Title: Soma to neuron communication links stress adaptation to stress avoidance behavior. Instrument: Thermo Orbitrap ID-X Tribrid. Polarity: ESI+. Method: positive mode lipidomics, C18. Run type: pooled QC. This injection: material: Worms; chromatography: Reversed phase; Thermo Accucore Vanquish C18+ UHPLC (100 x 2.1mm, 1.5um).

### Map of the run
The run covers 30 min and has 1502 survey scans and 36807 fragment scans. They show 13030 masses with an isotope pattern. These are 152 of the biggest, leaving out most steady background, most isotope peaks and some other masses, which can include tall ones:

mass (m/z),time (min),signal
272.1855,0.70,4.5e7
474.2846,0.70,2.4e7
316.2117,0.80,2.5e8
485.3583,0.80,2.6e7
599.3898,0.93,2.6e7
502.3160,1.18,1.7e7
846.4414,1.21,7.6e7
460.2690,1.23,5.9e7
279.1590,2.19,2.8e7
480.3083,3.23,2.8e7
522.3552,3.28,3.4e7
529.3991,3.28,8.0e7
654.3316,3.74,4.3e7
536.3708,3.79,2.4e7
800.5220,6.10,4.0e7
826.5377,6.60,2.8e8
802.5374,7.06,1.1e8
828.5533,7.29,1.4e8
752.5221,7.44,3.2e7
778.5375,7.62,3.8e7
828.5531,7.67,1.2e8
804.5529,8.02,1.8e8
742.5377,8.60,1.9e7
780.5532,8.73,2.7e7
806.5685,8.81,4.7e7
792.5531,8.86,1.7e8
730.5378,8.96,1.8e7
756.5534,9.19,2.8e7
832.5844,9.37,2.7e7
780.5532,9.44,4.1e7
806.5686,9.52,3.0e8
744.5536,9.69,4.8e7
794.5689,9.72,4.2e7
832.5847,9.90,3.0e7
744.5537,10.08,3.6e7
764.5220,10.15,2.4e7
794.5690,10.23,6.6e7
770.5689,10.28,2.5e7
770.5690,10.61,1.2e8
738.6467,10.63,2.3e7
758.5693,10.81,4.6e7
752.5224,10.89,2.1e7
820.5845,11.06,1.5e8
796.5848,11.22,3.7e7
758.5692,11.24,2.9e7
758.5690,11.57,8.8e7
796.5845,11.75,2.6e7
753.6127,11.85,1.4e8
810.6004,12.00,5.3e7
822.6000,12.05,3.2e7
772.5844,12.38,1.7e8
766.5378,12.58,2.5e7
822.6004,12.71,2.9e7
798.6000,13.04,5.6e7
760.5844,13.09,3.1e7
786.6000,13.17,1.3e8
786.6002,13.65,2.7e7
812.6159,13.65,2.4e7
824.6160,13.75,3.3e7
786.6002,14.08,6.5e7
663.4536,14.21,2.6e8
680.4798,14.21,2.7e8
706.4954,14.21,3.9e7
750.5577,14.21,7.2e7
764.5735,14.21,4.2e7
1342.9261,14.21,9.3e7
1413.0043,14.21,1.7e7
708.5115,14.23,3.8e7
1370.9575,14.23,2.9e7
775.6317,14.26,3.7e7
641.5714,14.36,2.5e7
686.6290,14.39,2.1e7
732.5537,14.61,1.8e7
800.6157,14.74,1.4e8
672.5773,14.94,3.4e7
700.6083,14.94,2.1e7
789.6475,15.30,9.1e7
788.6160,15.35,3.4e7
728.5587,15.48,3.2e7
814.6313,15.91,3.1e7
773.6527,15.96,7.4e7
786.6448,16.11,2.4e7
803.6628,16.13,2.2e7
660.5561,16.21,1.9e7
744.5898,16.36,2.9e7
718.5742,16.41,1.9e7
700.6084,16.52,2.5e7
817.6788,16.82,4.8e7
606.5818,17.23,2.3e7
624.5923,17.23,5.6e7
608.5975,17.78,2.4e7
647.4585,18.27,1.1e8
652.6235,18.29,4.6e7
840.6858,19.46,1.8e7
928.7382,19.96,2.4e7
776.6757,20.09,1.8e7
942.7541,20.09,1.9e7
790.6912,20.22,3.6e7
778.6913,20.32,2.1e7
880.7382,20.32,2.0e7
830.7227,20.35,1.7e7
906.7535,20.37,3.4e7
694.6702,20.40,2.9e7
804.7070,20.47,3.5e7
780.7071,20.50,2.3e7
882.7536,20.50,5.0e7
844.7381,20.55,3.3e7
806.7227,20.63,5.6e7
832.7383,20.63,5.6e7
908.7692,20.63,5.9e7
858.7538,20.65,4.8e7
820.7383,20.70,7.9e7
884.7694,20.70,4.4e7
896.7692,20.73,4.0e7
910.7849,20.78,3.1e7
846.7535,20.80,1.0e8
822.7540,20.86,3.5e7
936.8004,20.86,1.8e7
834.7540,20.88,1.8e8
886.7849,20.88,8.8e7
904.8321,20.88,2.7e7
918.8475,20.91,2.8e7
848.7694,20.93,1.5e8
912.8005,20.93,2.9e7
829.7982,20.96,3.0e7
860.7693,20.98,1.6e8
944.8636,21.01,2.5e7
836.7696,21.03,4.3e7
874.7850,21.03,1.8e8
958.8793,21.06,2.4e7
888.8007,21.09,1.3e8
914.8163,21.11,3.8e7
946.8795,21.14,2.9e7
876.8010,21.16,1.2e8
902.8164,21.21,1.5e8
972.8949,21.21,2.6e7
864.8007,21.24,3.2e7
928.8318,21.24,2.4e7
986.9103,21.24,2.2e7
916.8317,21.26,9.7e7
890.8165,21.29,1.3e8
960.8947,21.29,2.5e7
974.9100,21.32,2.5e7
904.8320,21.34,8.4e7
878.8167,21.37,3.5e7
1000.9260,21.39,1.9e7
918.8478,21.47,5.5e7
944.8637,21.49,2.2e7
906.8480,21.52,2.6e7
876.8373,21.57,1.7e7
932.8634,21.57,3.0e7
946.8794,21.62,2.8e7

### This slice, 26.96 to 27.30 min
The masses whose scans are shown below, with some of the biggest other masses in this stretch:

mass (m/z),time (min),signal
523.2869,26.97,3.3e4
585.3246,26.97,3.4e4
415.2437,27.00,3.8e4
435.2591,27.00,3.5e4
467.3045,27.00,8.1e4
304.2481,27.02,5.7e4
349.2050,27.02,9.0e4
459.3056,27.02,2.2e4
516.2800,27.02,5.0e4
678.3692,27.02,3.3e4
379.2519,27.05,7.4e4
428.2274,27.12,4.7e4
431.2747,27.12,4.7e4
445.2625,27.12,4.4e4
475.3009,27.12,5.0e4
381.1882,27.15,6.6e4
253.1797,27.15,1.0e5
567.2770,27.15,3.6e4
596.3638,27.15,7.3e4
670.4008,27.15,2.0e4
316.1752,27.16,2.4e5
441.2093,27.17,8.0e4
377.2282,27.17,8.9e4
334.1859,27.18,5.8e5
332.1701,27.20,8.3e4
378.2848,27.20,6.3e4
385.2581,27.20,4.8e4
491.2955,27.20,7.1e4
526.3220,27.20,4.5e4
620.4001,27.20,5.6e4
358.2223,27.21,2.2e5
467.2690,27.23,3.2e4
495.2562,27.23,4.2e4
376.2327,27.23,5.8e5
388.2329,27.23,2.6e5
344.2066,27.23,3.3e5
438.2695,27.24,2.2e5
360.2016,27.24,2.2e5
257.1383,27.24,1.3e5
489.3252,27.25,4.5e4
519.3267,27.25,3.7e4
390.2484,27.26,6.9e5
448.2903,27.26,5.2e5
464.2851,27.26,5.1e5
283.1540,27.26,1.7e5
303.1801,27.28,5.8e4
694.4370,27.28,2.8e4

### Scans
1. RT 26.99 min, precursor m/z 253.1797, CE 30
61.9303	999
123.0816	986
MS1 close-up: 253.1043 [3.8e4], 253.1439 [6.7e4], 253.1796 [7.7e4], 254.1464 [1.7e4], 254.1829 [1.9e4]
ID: Tentative composition C15H25O3+. A better scan would help confirm this. The spectrum may be mixed.

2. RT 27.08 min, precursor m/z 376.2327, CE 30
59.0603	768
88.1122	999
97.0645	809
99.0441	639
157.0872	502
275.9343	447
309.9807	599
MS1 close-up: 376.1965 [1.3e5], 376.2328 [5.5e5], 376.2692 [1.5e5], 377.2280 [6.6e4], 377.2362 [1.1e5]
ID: Tentative composition C18H34NO7+. A better scan would help confirm this.
Peak formulas, by exact mass:
  m/z 88.1122 C5H14N+
  m/z 97.0645 C6H9O+
  m/z 99.0441 C5H7O2+

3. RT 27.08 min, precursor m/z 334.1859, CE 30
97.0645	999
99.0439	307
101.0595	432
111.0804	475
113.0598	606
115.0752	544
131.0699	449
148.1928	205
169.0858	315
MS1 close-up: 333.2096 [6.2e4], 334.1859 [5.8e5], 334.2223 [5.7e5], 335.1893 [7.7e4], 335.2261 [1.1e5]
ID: Ion C15H28NO7+, likely [M+NH4]+ of C15H24O7; structure open. The spectrum may be mixed.
Peak formulas, by exact mass:
  m/z 97.0645 C6H9O+
  m/z 99.0439 C5H7O2+
  m/z 101.0595 C5H9O2+
  m/z 111.0804 C7H11O+
  m/z 113.0598 C6H9O2+
  m/z 115.0752 C6H11O2+
  m/z 131.0699 C6H11O3+
  m/z 169.0858 C9H13O3+

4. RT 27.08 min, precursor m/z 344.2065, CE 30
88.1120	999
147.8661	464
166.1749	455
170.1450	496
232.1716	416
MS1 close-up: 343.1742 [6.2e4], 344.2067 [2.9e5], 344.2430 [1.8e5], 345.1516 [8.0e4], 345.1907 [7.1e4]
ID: Tentative composition C17H30NO6+. A better scan would help confirm this. Some main peaks are unassigned, so the spectrum may be mixed. The spectrum may be mixed.

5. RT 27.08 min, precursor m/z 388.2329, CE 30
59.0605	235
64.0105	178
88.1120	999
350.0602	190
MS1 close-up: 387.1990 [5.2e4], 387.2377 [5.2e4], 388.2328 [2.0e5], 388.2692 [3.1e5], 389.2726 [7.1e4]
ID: Tentative composition C19H34NO7+. A better scan would help confirm this. The spectrum may be mixed.
Peak formulas, by exact mass:
  m/z 88.1120 C5H14N+

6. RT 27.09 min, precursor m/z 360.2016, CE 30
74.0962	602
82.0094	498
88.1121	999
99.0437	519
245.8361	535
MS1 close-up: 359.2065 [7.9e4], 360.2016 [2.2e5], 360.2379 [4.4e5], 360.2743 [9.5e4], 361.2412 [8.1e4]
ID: Tentative composition C17H30NO7+. A better scan would help confirm this. The spectrum may be mixed.
Peak formulas, by exact mass:
  m/z 74.0962 C4H12N+
  m/z 88.1121 C5H14N+
  m/z 99.0437 C5H7O2+

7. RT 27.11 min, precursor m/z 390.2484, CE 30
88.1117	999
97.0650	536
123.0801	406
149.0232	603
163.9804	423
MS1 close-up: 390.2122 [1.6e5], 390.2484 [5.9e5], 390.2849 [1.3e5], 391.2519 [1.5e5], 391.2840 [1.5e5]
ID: Tentative composition C19H36NO7+. A better scan would help confirm this.
Peak formulas, by exact mass:
  m/z 88.1117 C5H14N+
  m/z 97.0650 C6H9O+
  m/z 123.0801 C8H11O+
  m/z 149.0232 C8H5O3+

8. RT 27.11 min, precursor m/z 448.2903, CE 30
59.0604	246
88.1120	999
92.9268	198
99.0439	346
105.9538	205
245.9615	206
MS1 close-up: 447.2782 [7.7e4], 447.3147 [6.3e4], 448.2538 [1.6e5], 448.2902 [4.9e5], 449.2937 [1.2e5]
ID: Tentative composition C22H42NO8+. Another ion of the same compound would help confirm this.
Peak formulas, by exact mass:
  m/z 88.1120 C5H14N+
  m/z 99.0439 C5H7O2+

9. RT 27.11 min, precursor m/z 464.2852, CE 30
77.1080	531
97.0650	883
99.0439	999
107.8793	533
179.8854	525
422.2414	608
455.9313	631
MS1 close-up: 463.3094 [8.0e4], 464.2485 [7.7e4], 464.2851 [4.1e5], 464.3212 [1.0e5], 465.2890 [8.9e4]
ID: Tentative composition C22H42NO9+. A better scan would help confirm this.

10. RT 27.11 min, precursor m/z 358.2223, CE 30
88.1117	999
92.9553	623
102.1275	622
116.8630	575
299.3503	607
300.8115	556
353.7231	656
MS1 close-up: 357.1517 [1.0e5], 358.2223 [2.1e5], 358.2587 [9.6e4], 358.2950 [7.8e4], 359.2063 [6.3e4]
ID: Tentative composition C18H32NO6+. A better scan would help confirm this. Some main peaks are unassigned, so the spectrum may be mixed. The spectrum may be mixed.

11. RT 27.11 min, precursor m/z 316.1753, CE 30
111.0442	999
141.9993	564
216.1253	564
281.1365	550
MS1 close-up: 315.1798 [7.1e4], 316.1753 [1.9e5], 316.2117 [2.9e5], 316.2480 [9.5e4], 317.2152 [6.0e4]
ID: Tentative composition C15H26NO6+. A better scan would help confirm this. The spectrum may be mixed.

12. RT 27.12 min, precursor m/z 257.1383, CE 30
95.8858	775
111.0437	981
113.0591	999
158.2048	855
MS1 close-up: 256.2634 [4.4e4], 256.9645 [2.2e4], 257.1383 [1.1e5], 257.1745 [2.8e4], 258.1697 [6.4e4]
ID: Tentative composition C13H21O5+.
Candidates for C13H20O5 [M+H]+, with the chance of each:
  0.26 Dendrodolide B, COC1CC(=O)CC=CC(O)CC(=O)OC(C)C1
  0.05 C#CC1OC(C)(C)OC1C1OC(C)(C)OCC1O
  0.04 methyl 4,7,10-trioxododecanoate, CCC(=O)CCC(=O)CCC(=O)CCC(=O)OC
  0.65 none of these
Peak formulas, by exact mass:
  m/z 111.0437 C6H7O2+
  m/z 113.0591 C6H9O2+

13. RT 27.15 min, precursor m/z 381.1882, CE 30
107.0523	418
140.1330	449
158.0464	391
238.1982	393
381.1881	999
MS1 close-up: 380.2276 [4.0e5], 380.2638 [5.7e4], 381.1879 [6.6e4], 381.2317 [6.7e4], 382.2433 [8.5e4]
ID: Tentative composition C18H30NaO7+. Another ion of the same compound would help confirm this. Some main peaks are unassigned, so the spectrum may be mixed. The spectrum may be mixed.

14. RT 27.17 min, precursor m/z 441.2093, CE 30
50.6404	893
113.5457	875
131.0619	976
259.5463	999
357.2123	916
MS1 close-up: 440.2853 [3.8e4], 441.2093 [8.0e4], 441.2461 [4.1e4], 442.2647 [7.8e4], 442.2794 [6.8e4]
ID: Tentative composition C20H34NaO9+. Another ion of the same compound would help confirm this. Some main peaks are unassigned, so the spectrum may be mixed.

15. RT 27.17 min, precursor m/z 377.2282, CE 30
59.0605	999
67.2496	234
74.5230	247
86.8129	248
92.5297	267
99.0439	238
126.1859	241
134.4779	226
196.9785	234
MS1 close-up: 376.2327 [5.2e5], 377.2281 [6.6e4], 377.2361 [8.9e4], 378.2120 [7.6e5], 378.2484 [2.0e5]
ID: Tentative composition C17H33N2O7+. Another ion of the same compound would help confirm this. Some main peaks are unassigned, so the spectrum may be mixed. The spectrum may be mixed.

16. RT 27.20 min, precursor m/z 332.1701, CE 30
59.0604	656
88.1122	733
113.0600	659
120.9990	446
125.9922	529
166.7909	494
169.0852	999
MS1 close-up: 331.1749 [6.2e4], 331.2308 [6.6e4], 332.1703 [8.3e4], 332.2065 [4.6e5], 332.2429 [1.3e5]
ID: Tentative composition C15H26NO7+. A better scan would help confirm this. The spectrum may be mixed.
Peak formulas, by exact mass:
  m/z 88.1122 C5H14N+
  m/z 113.0600 C6H9O2+
  m/z 169.0852 C9H13O3+

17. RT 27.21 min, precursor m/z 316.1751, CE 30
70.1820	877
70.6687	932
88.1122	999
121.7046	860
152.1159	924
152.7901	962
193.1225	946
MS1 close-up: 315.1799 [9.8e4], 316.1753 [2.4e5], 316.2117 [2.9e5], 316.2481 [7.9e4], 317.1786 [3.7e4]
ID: Tentative composition C15H26NO6+. A better scan would help confirm this. Some main peaks are unassigned, so the spectrum may be mixed. The spectrum may be mixed.

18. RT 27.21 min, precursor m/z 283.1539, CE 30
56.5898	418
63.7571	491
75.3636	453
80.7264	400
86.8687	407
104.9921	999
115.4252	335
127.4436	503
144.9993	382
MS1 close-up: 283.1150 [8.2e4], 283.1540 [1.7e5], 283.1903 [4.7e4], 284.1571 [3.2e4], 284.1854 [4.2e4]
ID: Tentative composition C15H23O5+. Another ion of the same compound would help confirm this. Some main peaks are unassigned, so the spectrum may be mixed.

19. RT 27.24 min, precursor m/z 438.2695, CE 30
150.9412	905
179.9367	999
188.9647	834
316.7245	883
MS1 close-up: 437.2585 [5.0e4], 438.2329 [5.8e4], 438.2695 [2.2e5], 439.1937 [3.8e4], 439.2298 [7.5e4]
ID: Tentative composition C20H40NO9+. Another ion of the same compound would help confirm this. Some main peaks are unassigned, so the spectrum may be mixed.

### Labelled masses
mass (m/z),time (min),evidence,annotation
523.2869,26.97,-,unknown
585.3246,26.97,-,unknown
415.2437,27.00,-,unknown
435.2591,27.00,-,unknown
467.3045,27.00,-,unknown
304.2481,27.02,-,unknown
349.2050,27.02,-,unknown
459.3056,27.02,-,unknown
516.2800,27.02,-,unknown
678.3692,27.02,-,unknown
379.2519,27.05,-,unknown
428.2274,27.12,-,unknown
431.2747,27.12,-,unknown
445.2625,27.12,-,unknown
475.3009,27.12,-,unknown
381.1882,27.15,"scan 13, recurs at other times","tentatively C18H30NaO7+ (the spectrum may be mixed) (perhaps background, or a peak's tail)"
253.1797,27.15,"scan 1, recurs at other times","tentatively C15H25O3+ (the spectrum may be mixed) (perhaps background, or a peak's tail)"
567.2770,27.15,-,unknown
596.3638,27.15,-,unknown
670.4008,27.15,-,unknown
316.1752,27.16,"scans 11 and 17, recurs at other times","tentatively C15H26NO6+ (the spectrum may be mixed) (perhaps background, or a peak's tail)"
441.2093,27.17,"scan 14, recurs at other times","tentatively C20H34NaO9+ (the spectrum may be mixed) (perhaps background, or a peak's tail)"
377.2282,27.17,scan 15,tentatively C17H33N2O7+ (the spectrum may be mixed)
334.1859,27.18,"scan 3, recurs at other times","probably C15H24O7 [M+NH4]+ (the spectrum may be mixed) (perhaps background, or a peak's tail)"
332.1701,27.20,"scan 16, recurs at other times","tentatively C15H26NO7+ (the spectrum may be mixed) (perhaps background, or a peak's tail)"
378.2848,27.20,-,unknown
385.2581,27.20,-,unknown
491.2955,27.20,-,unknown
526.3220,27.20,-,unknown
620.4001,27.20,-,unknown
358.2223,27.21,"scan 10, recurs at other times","tentatively C18H32NO6+ (the spectrum may be mixed) (perhaps background, or a peak's tail)"
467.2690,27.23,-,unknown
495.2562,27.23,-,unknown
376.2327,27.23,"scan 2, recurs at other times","tentatively C18H34NO7+ (perhaps background, or a peak's tail)"
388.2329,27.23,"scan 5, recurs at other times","tentatively C19H34NO7+ (the spectrum may be mixed) (perhaps background, or a peak's tail)"
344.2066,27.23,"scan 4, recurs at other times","tentatively C17H30NO6+ (the spectrum may be mixed) (perhaps background, or a peak's tail)"
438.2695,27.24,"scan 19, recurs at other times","tentatively C20H40NO9+ (the spectrum may be mixed) (perhaps background, or a peak's tail)"
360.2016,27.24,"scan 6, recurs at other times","tentatively C17H30NO7+ (the spectrum may be mixed) (perhaps background, or a peak's tail)"
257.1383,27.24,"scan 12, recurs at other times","tentatively C13H21O5+ (perhaps background, or a peak's tail)"
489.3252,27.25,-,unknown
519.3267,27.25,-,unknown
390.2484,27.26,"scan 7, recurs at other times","tentatively C19H36NO7+ (perhaps background, or a peak's tail)"
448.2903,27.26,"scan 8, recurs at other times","tentatively C22H42NO8+ (perhaps background, or a peak's tail)"
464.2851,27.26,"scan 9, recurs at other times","tentatively C22H42NO9+ (perhaps background, or a peak's tail)"
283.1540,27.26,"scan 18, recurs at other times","tentatively C15H23O5+ (the spectrum may be mixed) (perhaps background, or a peak's tail)"
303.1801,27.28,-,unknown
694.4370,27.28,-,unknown